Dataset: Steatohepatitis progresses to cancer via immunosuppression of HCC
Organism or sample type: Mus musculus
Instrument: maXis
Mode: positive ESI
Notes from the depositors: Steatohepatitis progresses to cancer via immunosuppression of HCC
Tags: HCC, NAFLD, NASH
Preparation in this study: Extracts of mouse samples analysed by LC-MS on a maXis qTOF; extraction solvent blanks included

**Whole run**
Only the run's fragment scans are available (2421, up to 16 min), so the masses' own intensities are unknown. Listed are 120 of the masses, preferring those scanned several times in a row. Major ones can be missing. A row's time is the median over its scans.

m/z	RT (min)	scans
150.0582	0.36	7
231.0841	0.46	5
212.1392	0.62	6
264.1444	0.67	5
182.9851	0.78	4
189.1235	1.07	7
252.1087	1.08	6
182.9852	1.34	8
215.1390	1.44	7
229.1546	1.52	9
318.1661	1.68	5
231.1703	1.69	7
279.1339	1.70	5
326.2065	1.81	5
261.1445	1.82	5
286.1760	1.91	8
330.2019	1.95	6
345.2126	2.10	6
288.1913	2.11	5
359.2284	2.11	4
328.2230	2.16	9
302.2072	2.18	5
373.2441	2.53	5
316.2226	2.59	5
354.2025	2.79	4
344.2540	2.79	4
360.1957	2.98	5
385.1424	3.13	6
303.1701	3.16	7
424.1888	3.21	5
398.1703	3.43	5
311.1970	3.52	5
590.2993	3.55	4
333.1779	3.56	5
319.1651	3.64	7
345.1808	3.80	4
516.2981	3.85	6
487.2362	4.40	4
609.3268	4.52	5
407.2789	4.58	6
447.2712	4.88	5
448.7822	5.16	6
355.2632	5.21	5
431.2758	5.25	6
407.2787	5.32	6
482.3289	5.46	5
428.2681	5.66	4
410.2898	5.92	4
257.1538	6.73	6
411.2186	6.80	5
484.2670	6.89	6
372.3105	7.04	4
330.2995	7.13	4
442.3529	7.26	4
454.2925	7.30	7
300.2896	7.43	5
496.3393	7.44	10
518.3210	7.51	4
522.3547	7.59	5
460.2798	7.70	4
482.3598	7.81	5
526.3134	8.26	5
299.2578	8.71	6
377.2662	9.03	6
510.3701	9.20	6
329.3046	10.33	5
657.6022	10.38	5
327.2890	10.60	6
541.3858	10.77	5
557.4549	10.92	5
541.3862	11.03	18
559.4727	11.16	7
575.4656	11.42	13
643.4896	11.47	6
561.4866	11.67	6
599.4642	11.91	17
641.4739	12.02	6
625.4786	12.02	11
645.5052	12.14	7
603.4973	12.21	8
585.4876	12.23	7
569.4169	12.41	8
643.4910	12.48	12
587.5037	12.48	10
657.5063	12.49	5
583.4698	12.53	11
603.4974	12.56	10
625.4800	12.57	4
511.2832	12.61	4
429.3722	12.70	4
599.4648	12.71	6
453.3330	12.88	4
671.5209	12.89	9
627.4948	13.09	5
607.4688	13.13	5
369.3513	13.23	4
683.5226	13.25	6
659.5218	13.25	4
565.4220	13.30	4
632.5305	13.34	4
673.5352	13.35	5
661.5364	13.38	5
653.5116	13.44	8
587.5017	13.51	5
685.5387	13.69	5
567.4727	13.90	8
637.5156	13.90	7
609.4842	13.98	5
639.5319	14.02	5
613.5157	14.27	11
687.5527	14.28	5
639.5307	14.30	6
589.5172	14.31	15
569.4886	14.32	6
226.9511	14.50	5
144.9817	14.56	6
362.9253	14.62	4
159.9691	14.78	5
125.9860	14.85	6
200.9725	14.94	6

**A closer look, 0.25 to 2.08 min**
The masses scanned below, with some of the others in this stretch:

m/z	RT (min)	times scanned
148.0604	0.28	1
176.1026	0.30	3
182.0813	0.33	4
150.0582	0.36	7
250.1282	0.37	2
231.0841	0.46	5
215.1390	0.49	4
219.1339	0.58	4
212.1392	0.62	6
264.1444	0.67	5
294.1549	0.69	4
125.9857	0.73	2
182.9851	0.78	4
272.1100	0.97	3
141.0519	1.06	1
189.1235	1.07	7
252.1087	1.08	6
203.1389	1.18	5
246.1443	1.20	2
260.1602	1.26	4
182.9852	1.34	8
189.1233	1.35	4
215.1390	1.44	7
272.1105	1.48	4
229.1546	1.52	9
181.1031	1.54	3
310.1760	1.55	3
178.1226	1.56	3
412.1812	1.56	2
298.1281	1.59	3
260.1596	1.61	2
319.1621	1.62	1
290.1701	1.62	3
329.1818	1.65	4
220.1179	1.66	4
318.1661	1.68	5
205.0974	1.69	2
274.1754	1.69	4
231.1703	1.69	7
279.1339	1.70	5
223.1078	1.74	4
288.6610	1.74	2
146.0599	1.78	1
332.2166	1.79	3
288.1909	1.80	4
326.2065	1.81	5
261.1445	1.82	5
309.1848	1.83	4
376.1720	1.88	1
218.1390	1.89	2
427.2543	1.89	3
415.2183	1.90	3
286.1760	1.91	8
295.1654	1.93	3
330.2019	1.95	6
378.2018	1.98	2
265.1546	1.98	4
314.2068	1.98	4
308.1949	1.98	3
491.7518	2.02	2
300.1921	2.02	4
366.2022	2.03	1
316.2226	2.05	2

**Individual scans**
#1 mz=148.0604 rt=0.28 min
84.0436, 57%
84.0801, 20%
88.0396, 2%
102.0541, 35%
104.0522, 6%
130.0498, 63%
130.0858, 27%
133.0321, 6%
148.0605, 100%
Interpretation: glutamic acid, NC(CCC(=O)O)C(=O)O; C5H9NO4, [M+H]+. No standard was run. Confidence 0.94. Likely class: Carboxylic acids and derivatives.
Fragment ions:
84.0436 = C4H6NO+ (loss of CH2O2 + H2O)
102.0541 = C4H8NO2+ (loss of CH2O2)
130.0498 = C5H8NO3+ (loss of H2O)
148.0605 = precursor
Chance of each structure for C5H9NO4 [M+H]+:
glutamic acid, NC(CCC(=O)O)C(=O)O (0.94)
other (0.06)

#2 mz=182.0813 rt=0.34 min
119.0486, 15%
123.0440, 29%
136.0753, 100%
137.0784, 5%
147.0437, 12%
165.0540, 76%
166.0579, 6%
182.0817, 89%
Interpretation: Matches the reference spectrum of Tyrosine. Formula C9H11NO3, ion [M+H]+, structure NC(Cc1ccc(O)cc1)C(=O)O. Belongs to Carboxylic acids and derivatives.
Fragment ions:
119.0486 = C8H7O+ (loss of CH5NO2)
123.0440 = C7H7O2+ (loss of C2H5NO)
136.0753 = C8H10NO+ (loss of CH2O2)
147.0437 = C9H7O2+ (loss of H2O + NH3)
165.0540 = C9H9O3+ (loss of NH3)
182.0817 = precursor

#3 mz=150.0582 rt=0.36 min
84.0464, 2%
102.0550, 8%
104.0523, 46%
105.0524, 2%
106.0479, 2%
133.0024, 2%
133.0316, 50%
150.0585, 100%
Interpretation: Methionine, CSCCC(N)C(=O)O; C5H11NO2S, [M+H]+. No standard was run. Confidence 0.91. Likely class: Carboxylic acids and derivatives.
Fragment ions:
102.0550 = C4H8NO2+ (loss of CH4S)
104.0523 = C4H10NS+ (loss of CH2O2)
133.0316 = C5H9O2S+ (loss of NH3)
150.0585 = precursor
Chance of each structure for C5H11NO2S [M+H]+:
Methionine, CSCCC(N)C(=O)O (0.91)
other (0.09)

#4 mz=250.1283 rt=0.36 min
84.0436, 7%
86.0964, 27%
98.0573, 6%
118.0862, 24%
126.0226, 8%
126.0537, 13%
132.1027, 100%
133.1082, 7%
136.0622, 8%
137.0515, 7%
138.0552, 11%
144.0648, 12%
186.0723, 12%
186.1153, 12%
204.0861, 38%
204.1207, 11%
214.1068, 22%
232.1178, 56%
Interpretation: C10H20NO6+; most likely C10H19NO6 as [M+H]+. No structure assigned. Confidence 0.89.
Fragment ions:
84.0436 = C4H6NO+
86.0964 = C5H12N+
118.0862 = C5H12NO2+
132.1027 = C6H14NO2+
138.0552 = C7H8NO2+
144.0648 = C6H10NO3+
204.0861 = C8H14NO5+ (loss of C2H6O)
214.1068 = C10H16NO4+ (loss of 2 H2O)
232.1178 = C10H18NO5+ (loss of H2O)

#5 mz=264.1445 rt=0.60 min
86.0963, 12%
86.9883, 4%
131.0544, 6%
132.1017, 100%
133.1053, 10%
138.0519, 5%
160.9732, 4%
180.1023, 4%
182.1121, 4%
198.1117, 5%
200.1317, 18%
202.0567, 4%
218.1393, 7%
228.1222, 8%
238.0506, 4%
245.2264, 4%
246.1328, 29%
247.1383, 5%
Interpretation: C11H22NO6+; most likely C11H21NO6 as [M+H]+. No structure assigned. Confidence 0.93. Likely class: Carboxylic acids and derivatives.
Fragment ions:
86.0963 = C5H12N+
132.1017 = C6H14NO2+
198.1117 = C10H16NO3+
218.1393 = C10H20NO4+ (loss of CH2O2)
228.1222 = C11H18NO4+ (loss of 2 H2O)
246.1328 = C11H20NO5+ (loss of H2O)
Chance of each structure for C11H21NO6 [M+H]+:
CC(C)CC(NCC(=O)C(O)C(O)CO)C(=O)O (0.08)
CC(C)CC(NC1OC(CO)C(O)C1O)C(=O)O (in silico) (0.03)
CC(C)CC(NC(=O)CC(O)C(O)CO)C(=O)O (in silico) (0.03)
other (0.86)

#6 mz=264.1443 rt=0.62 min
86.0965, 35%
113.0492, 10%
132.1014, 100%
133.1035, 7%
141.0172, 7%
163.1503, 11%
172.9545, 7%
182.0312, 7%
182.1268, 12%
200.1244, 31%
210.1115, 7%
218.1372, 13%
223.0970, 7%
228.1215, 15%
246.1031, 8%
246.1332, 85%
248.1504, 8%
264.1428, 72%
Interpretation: C11H22NO6+; most likely C11H21NO6 as [M+H]+. No structure assigned. Confidence 0.93. Likely class: Carboxylic acids and derivatives.
Fragment ions:
86.0965 = C5H12N+
132.1014 = C6H14NO2+
141.0172 = C6H5O4+
210.1115 = C11H16NO3+ (loss of 3 H2O)
218.1372 = C10H20NO4+ (loss of CH2O2)
228.1215 = C11H18NO4+ (loss of 2 H2O)
246.1332 = C11H20NO5+ (loss of H2O)
264.1428 = precursor
Chance of each structure for C11H21NO6 [M+H]+:
CC(C)CC(NCC(=O)C(O)C(O)CO)C(=O)O (0.08)
CC(C)CC(NC1OC(CO)C(O)C1O)C(=O)O (in silico) (0.03)
CC(C)CC(NC(=O)CC(O)C(O)CO)C(=O)O (in silico) (0.03)
other (0.86)

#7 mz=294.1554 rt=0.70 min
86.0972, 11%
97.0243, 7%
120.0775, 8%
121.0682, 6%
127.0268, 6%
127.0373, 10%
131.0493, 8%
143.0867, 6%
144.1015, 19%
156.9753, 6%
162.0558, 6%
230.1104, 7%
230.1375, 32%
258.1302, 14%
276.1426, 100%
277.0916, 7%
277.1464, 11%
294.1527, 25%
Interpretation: The ion is C12H24NO7+. Confidence 0.96.
Fragment ions:
86.0972 = C5H12N+
131.0493 = C9H7O+
144.1015 = C7H14NO2+
162.0558 = C9H8NO2+
230.1375 = C11H20NO4+ (loss of CH2O2 + H2O)
276.1426 = C12H22NO6+ (loss of H2O)
294.1527 = precursor

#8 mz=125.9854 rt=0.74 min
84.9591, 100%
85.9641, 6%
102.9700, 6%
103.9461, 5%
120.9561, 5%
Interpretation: Probably not a sample metabolite as such: calcium adduct ion, CaC3H4NO2+. A better scan would help confirm this. Confidence 0.80.

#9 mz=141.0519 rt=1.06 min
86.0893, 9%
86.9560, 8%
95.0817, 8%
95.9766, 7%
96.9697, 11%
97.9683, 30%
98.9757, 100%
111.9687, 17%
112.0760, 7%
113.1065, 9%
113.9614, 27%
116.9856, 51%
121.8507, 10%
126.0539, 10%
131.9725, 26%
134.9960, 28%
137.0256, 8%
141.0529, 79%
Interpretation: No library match. No confident formula.

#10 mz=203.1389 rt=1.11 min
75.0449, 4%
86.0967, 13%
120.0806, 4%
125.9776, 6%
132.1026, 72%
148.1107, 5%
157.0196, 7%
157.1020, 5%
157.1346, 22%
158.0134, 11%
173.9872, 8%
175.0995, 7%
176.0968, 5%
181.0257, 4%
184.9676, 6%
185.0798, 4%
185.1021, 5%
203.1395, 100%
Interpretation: C9H19N2O3+; most likely C9H18N2O3 as [M+H]+. No structure assigned. Confidence 0.97. Likely class: Carboxylic acids and derivatives.
Fragment ions:
75.0449 = C3H7O2+
86.0967 = C5H12N+
120.0806 = C8H10N+
132.1026 = C6H14NO2+ (loss of C3H5NO)
203.1395 = precursor

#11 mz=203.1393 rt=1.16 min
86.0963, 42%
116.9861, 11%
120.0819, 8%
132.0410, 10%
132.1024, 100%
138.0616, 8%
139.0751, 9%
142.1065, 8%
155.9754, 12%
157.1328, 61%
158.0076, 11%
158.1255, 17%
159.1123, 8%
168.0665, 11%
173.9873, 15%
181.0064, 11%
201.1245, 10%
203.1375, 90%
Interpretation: C9H19N2O3+; most likely C9H18N2O3 as [M+H]+. No structure assigned. Confidence 0.97. Likely class: Carboxylic acids and derivatives.
Fragment ions:
86.0963 = C5H12N+
132.1024 = C6H14NO2+ (loss of C3H5NO)
139.0751 = C8H11O2+
157.1328 = C8H17N2O+ (loss of CH2O2)
159.1123 = C7H15N2O2+ (loss of C2H4O)
203.1375 = precursor

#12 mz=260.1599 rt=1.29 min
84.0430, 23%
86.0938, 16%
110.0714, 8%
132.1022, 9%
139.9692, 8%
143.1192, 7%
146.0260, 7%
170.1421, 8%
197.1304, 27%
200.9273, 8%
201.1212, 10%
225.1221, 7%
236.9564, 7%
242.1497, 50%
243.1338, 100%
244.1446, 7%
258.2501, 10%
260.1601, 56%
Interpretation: The ion is C11H22N3O4+. Confidence 0.92. Likely class: Carboxylic acids and derivatives.
Fragment ions:
110.0714 = C5H8N3+
132.1022 = C6H14NO2+
225.1221 = C11H17N2O3+ (loss of H2O + NH3)
242.1497 = C11H20N3O3+ (loss of H2O)
243.1338 = C11H19N2O4+ (loss of NH3)
260.1601 = precursor
Chance of each structure for C11H18N2O4 [M+NH4]+:
Pyroglutamylleucine, CC(C)CC(NC(=O)C1CCC(=O)N1)C(=O)O (0.14)
other (0.86)

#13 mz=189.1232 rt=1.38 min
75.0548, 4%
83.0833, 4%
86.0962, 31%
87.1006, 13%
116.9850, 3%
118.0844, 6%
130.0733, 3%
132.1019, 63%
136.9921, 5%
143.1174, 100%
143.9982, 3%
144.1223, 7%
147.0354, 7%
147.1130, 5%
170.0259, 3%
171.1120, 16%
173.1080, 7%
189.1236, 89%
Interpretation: C8H17N2O3+; most likely C8H16N2O3 as [M+H]+. No structure assigned. Confidence 0.98. Likely class: Carboxylic acids and derivatives.
Fragment ions:
86.0962 = C5H12N+
132.1019 = C6H14NO2+ (loss of C2H3NO)
143.1174 = C7H15N2O+ (loss of CH2O2)
147.1130 = C6H15N2O2+ (loss of C2H2O)
171.1120 = C8H15N2O2+ (loss of H2O)
189.1236 = precursor
Chance of each structure for C8H16N2O3 [M+H]+:
Gly-Ile, CCC(C)C(NC(=O)CN)C(=O)O (0.17)
other (0.83)

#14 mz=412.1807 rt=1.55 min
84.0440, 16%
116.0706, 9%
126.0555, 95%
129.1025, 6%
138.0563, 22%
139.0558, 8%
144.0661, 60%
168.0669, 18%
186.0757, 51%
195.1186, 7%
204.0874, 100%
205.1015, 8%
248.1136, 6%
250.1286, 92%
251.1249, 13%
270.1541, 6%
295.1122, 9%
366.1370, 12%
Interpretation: C16H30NO11+; most likely C16H29NO11 as [M+H]+. No structure assigned. Confidence 0.94. Likely class: Organooxygen compounds.
Fragment ions:
84.0440 = C4H6NO+
116.0706 = C5H10NO2+
126.0555 = C6H8NO2+
144.0661 = C6H10NO3+
186.0757 = C8H12NO4+
204.0874 = C8H14NO5+
248.1136 = C10H18NO6+
250.1286 = C10H20NO6+
270.1541 = C10H24NO7+
366.1370 = C14H24NO10+ (loss of C2H6O)
Chance of each structure for C16H29NO11 [M+H]+:
CCOC1OC(CO)C(O)C(OC2OC(CO)C(O)C(O)C2O)C1NC(C)=O (in silico) (0.16)
CCOC1OC(CO)C(O)C(OC2OC(CO)C(O)C(O)C2NC(C)=O)C1O (0.03)
other (0.81)

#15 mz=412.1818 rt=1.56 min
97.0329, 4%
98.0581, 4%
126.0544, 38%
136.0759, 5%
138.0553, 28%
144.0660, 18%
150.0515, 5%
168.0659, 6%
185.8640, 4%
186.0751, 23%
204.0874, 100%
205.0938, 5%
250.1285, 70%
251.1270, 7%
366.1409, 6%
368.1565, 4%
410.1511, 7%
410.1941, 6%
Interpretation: C16H30NO11+; most likely C16H29NO11 as [M+H]+. No structure assigned. Confidence 0.96. Likely class: Organooxygen compounds.
Fragment ions:
126.0544 = C6H8NO2+
136.0759 = C8H10NO+
138.0553 = C7H8NO2+
144.0660 = C6H10NO3+
168.0659 = C8H10NO3+
186.0751 = C8H12NO4+
204.0874 = C8H14NO5+
250.1285 = C10H20NO6+
251.1270 = C14H19O4+
366.1409 = C14H24NO10+ (loss of C2H6O)
368.1565 = C14H26NO10+ (loss of C2H4O)
Chance of each structure for C16H29NO11 [M+H]+:
CCOC1OC(CO)C(O)C(OC2OC(CO)C(O)C(O)C2O)C1NC(C)=O (in silico) (0.16)
CCOC1OC(CO)C(O)C(OC2OC(CO)C(O)C(O)C2NC(C)=O)C1O (0.03)
other (0.81)

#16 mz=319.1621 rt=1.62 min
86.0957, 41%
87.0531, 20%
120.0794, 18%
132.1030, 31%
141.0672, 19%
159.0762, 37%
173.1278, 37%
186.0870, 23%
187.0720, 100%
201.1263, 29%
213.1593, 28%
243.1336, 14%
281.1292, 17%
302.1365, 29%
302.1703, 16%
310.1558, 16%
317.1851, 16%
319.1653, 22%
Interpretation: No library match. No confident formula. Losses from the precursor: NH3 to 302.1365. Fragments with one fitting formula: 159.0762 C6H11N2O3+, 86.0957 C5H12N+.

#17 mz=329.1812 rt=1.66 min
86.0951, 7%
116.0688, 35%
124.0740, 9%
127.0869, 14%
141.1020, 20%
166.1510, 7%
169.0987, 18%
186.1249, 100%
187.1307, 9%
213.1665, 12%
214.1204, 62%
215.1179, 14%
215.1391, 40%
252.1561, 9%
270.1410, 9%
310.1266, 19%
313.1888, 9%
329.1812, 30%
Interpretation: C14H25N4O5+; most likely C14H24N4O5 as [M+H]+. No structure assigned. Confidence 0.92.
Fragment ions:
127.0869 = C6H11N2O+
141.1020 = C7H13N2O+
215.1179 = C13H15N2O+
215.1391 = C10H19N2O3+
252.1561 = C9H22N3O5+ (loss of C5H3N)
329.1812 = precursor
Chance of each structure for C14H24N4O5 [M+H]+:
Asn-Val-Pro, CC(C)C(NC(=O)C(N)CC(N)=O)C(=O)N1CCCC1C(=O)O (0.43)
other (0.57)

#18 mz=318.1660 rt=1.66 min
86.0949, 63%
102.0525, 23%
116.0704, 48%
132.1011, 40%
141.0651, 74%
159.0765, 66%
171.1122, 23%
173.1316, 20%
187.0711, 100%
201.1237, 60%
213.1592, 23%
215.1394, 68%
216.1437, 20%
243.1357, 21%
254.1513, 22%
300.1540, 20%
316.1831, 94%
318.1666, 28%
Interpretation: C13H24N3O6+; most likely C13H23N3O6 as [M+H]+. No structure assigned. Confidence 0.93.
Fragment ions:
116.0704 = C5H10NO2+
132.1011 = C6H14NO2+
141.0651 = C6H9N2O2+
159.0765 = C6H11N2O3+
171.1122 = C8H15N2O2+
187.0711 = C7H11N2O4+
201.1237 = C9H17N2O3+
213.1592 = C11H21N2O2+
215.1394 = C10H19N2O3+
300.1540 = C13H22N3O5+ (loss of H2O)
318.1666 = precursor

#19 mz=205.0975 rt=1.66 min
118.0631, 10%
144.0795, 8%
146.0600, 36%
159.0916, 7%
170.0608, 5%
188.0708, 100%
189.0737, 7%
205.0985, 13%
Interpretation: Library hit: Tryptophan; C11H12N2O2; [M+H]+; NC(Cc1c[nH]c2ccccc12)C(=O)O. Alternative with the same formula: O=C(O)CNCc1c[nH]c2ccccc12. Belongs to Organoheterocyclic compounds / Indoles and derivatives.
Fragment ions:
146.0600 = C9H8NO+ (loss of C2H5NO)
159.0916 = C10H11N2+ (loss of CH2O2)
170.0608 = C11H8NO+ (loss of H2O + NH3)
188.0708 = C11H10NO2+ (loss of NH3)
205.0985 = precursor

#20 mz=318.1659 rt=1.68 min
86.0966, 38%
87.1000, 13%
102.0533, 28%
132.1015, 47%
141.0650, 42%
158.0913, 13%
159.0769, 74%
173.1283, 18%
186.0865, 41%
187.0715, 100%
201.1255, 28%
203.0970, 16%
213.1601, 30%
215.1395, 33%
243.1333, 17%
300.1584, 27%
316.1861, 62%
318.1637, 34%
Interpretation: C13H24N3O6+; most likely C13H23N3O6 as [M+H]+. No structure assigned. Confidence 0.97.
Fragment ions:
86.0966 = C5H12N+
132.1015 = C6H14NO2+
141.0650 = C6H9N2O2+
158.0913 = C6H12N3O2+
159.0769 = C6H11N2O3+
173.1283 = C8H17N2O2+
186.0865 = C7H12N3O3+
187.0715 = C7H11N2O4+
201.1255 = C12H15N3+•
213.1601 = C11H21N2O2+
215.1395 = C10H19N2O3+
243.1333 = C11H19N2O4+ (loss of C2H5NO2)
318.1637 = precursor

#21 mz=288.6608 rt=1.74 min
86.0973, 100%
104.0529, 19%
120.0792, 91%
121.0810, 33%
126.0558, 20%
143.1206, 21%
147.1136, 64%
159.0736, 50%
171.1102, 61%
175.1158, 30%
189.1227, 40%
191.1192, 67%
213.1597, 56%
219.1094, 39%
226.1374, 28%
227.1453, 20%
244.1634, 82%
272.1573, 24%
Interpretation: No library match. No confident formula. Fragments with one fitting formula: 86.0973 C5H12N+.

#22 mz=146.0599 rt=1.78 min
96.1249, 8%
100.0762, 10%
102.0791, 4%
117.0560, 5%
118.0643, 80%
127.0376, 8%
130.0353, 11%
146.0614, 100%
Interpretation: The ion is C9H8NO+. Confidence 1.00.
Fragment ions:
118.0643 = C8H8N+ (loss of CO)
146.0614 = precursor

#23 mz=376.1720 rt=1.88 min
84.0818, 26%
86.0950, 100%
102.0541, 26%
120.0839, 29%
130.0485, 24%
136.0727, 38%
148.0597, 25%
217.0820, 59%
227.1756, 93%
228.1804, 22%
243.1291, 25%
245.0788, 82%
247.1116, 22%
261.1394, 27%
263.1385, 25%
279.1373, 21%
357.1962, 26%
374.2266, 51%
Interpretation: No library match. No confident formula. Fragments with one fitting formula: 102.0541 C4H8NO2+.

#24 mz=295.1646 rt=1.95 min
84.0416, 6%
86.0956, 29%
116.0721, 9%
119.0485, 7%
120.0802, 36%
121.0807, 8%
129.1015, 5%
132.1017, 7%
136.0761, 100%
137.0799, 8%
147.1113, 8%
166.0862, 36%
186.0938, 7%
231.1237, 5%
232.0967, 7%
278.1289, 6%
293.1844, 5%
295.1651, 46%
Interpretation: Formula C15H22N2O4, ion [M+H]+. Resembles H-Tyr-Leu-OH (CC(C)CC(NC(=O)C(N)Cc1ccc(O)cc1)C(=O)O) but not peak for peak; possibly an isomer. Class: Organic acids and derivatives / Carboxylic acids and derivatives.
Fragment ions:
86.0956 = C5H12N+
119.0485 = C8H7O+
120.0802 = C8H10N+
129.1015 = C6H13N2O+
132.1017 = C6H14NO2+
136.0761 = C8H10NO+
166.0862 = C9H12NO2+
295.1651 = precursor

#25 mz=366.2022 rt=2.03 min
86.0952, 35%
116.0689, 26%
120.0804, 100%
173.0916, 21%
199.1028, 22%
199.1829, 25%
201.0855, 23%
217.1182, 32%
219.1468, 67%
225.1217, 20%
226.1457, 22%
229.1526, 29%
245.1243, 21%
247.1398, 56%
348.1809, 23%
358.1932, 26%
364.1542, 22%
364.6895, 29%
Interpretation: Best ion formula, uncertain: C18H28N3O5+.

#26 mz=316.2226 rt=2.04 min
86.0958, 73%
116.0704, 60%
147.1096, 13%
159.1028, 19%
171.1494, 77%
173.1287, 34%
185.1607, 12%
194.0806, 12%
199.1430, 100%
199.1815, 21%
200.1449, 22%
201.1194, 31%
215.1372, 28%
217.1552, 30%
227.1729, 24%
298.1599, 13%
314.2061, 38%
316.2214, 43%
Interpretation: C15H30N3O4+; most likely C15H29N3O4 as [M+H]+. No structure assigned. Confidence 0.95.
Fragment ions:
86.0958 = C5H12N+
116.0704 = C5H10NO2+
171.1494 = C9H19N2O+
173.1287 = C8H17N2O2+
199.1430 = C10H19N2O2+
217.1552 = C10H21N2O3+ (loss of C5H9NO)
316.2214 = precursor

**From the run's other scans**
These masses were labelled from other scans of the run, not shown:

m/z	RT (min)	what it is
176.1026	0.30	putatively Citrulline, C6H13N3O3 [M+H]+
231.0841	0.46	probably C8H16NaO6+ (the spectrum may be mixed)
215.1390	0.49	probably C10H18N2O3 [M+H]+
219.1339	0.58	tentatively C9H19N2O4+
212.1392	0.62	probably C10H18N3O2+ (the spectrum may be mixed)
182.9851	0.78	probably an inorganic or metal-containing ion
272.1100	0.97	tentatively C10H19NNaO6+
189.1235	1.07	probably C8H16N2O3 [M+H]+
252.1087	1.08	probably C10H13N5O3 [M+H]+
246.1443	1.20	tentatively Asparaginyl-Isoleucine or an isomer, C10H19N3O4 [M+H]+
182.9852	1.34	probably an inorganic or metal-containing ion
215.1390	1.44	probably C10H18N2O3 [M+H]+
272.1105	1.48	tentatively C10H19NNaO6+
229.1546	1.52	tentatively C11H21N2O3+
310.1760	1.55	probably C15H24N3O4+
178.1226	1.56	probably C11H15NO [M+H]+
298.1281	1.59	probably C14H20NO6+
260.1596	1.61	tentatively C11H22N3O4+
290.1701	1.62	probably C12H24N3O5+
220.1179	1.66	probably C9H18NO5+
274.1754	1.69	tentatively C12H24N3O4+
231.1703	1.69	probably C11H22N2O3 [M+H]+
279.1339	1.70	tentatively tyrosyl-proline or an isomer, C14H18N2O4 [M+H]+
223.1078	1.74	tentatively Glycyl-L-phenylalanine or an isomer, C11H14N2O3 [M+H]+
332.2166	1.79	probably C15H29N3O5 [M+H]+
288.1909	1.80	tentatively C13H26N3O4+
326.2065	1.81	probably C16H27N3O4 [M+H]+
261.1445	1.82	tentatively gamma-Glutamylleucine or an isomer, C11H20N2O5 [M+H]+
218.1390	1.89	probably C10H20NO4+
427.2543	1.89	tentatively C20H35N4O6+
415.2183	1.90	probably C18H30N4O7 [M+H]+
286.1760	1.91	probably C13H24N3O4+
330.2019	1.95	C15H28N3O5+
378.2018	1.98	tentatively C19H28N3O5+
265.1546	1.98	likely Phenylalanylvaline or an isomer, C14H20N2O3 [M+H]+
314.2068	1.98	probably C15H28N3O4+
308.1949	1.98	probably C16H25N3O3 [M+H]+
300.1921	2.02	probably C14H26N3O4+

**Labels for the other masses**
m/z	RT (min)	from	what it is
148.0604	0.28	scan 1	glutamic acid, C5H9NO4 [M+H]+
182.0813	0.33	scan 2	putatively Tyrosine, C9H11NO3 [M+H]+
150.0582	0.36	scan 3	Methionine, C5H11NO2S [M+H]+
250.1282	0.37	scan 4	probably C10H19NO6 [M+H]+
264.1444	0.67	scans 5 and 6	probably C11H21NO6 [M+H]+
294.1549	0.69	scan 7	C12H24NO7+
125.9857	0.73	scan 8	probably a calcium adduct ion
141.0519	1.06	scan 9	not assigned
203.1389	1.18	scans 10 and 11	probably C9H18N2O3 [M+H]+
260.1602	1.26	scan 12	C11H22N3O4+
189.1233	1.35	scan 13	probably C8H16N2O3 [M+H]+
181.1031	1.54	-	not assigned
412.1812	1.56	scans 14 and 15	probably C16H29NO11 [M+H]+
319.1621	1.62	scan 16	not assigned
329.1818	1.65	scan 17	probably C14H24N4O5 [M+H]+
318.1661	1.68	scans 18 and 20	probably C13H23N3O6 [M+H]+
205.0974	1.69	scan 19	putatively Tryptophan or an isomer, C11H12N2O2 [M+H]+
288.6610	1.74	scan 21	not assigned
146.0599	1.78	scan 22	C9H8NO+
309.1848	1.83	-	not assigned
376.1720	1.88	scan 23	not assigned
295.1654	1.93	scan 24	tentatively H-Tyr-Leu-OH or an isomer, C15H22N2O4 [M+H]+
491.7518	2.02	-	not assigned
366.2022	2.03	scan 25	tentatively C18H28N3O5+
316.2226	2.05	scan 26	probably C15H29N3O4 [M+H]+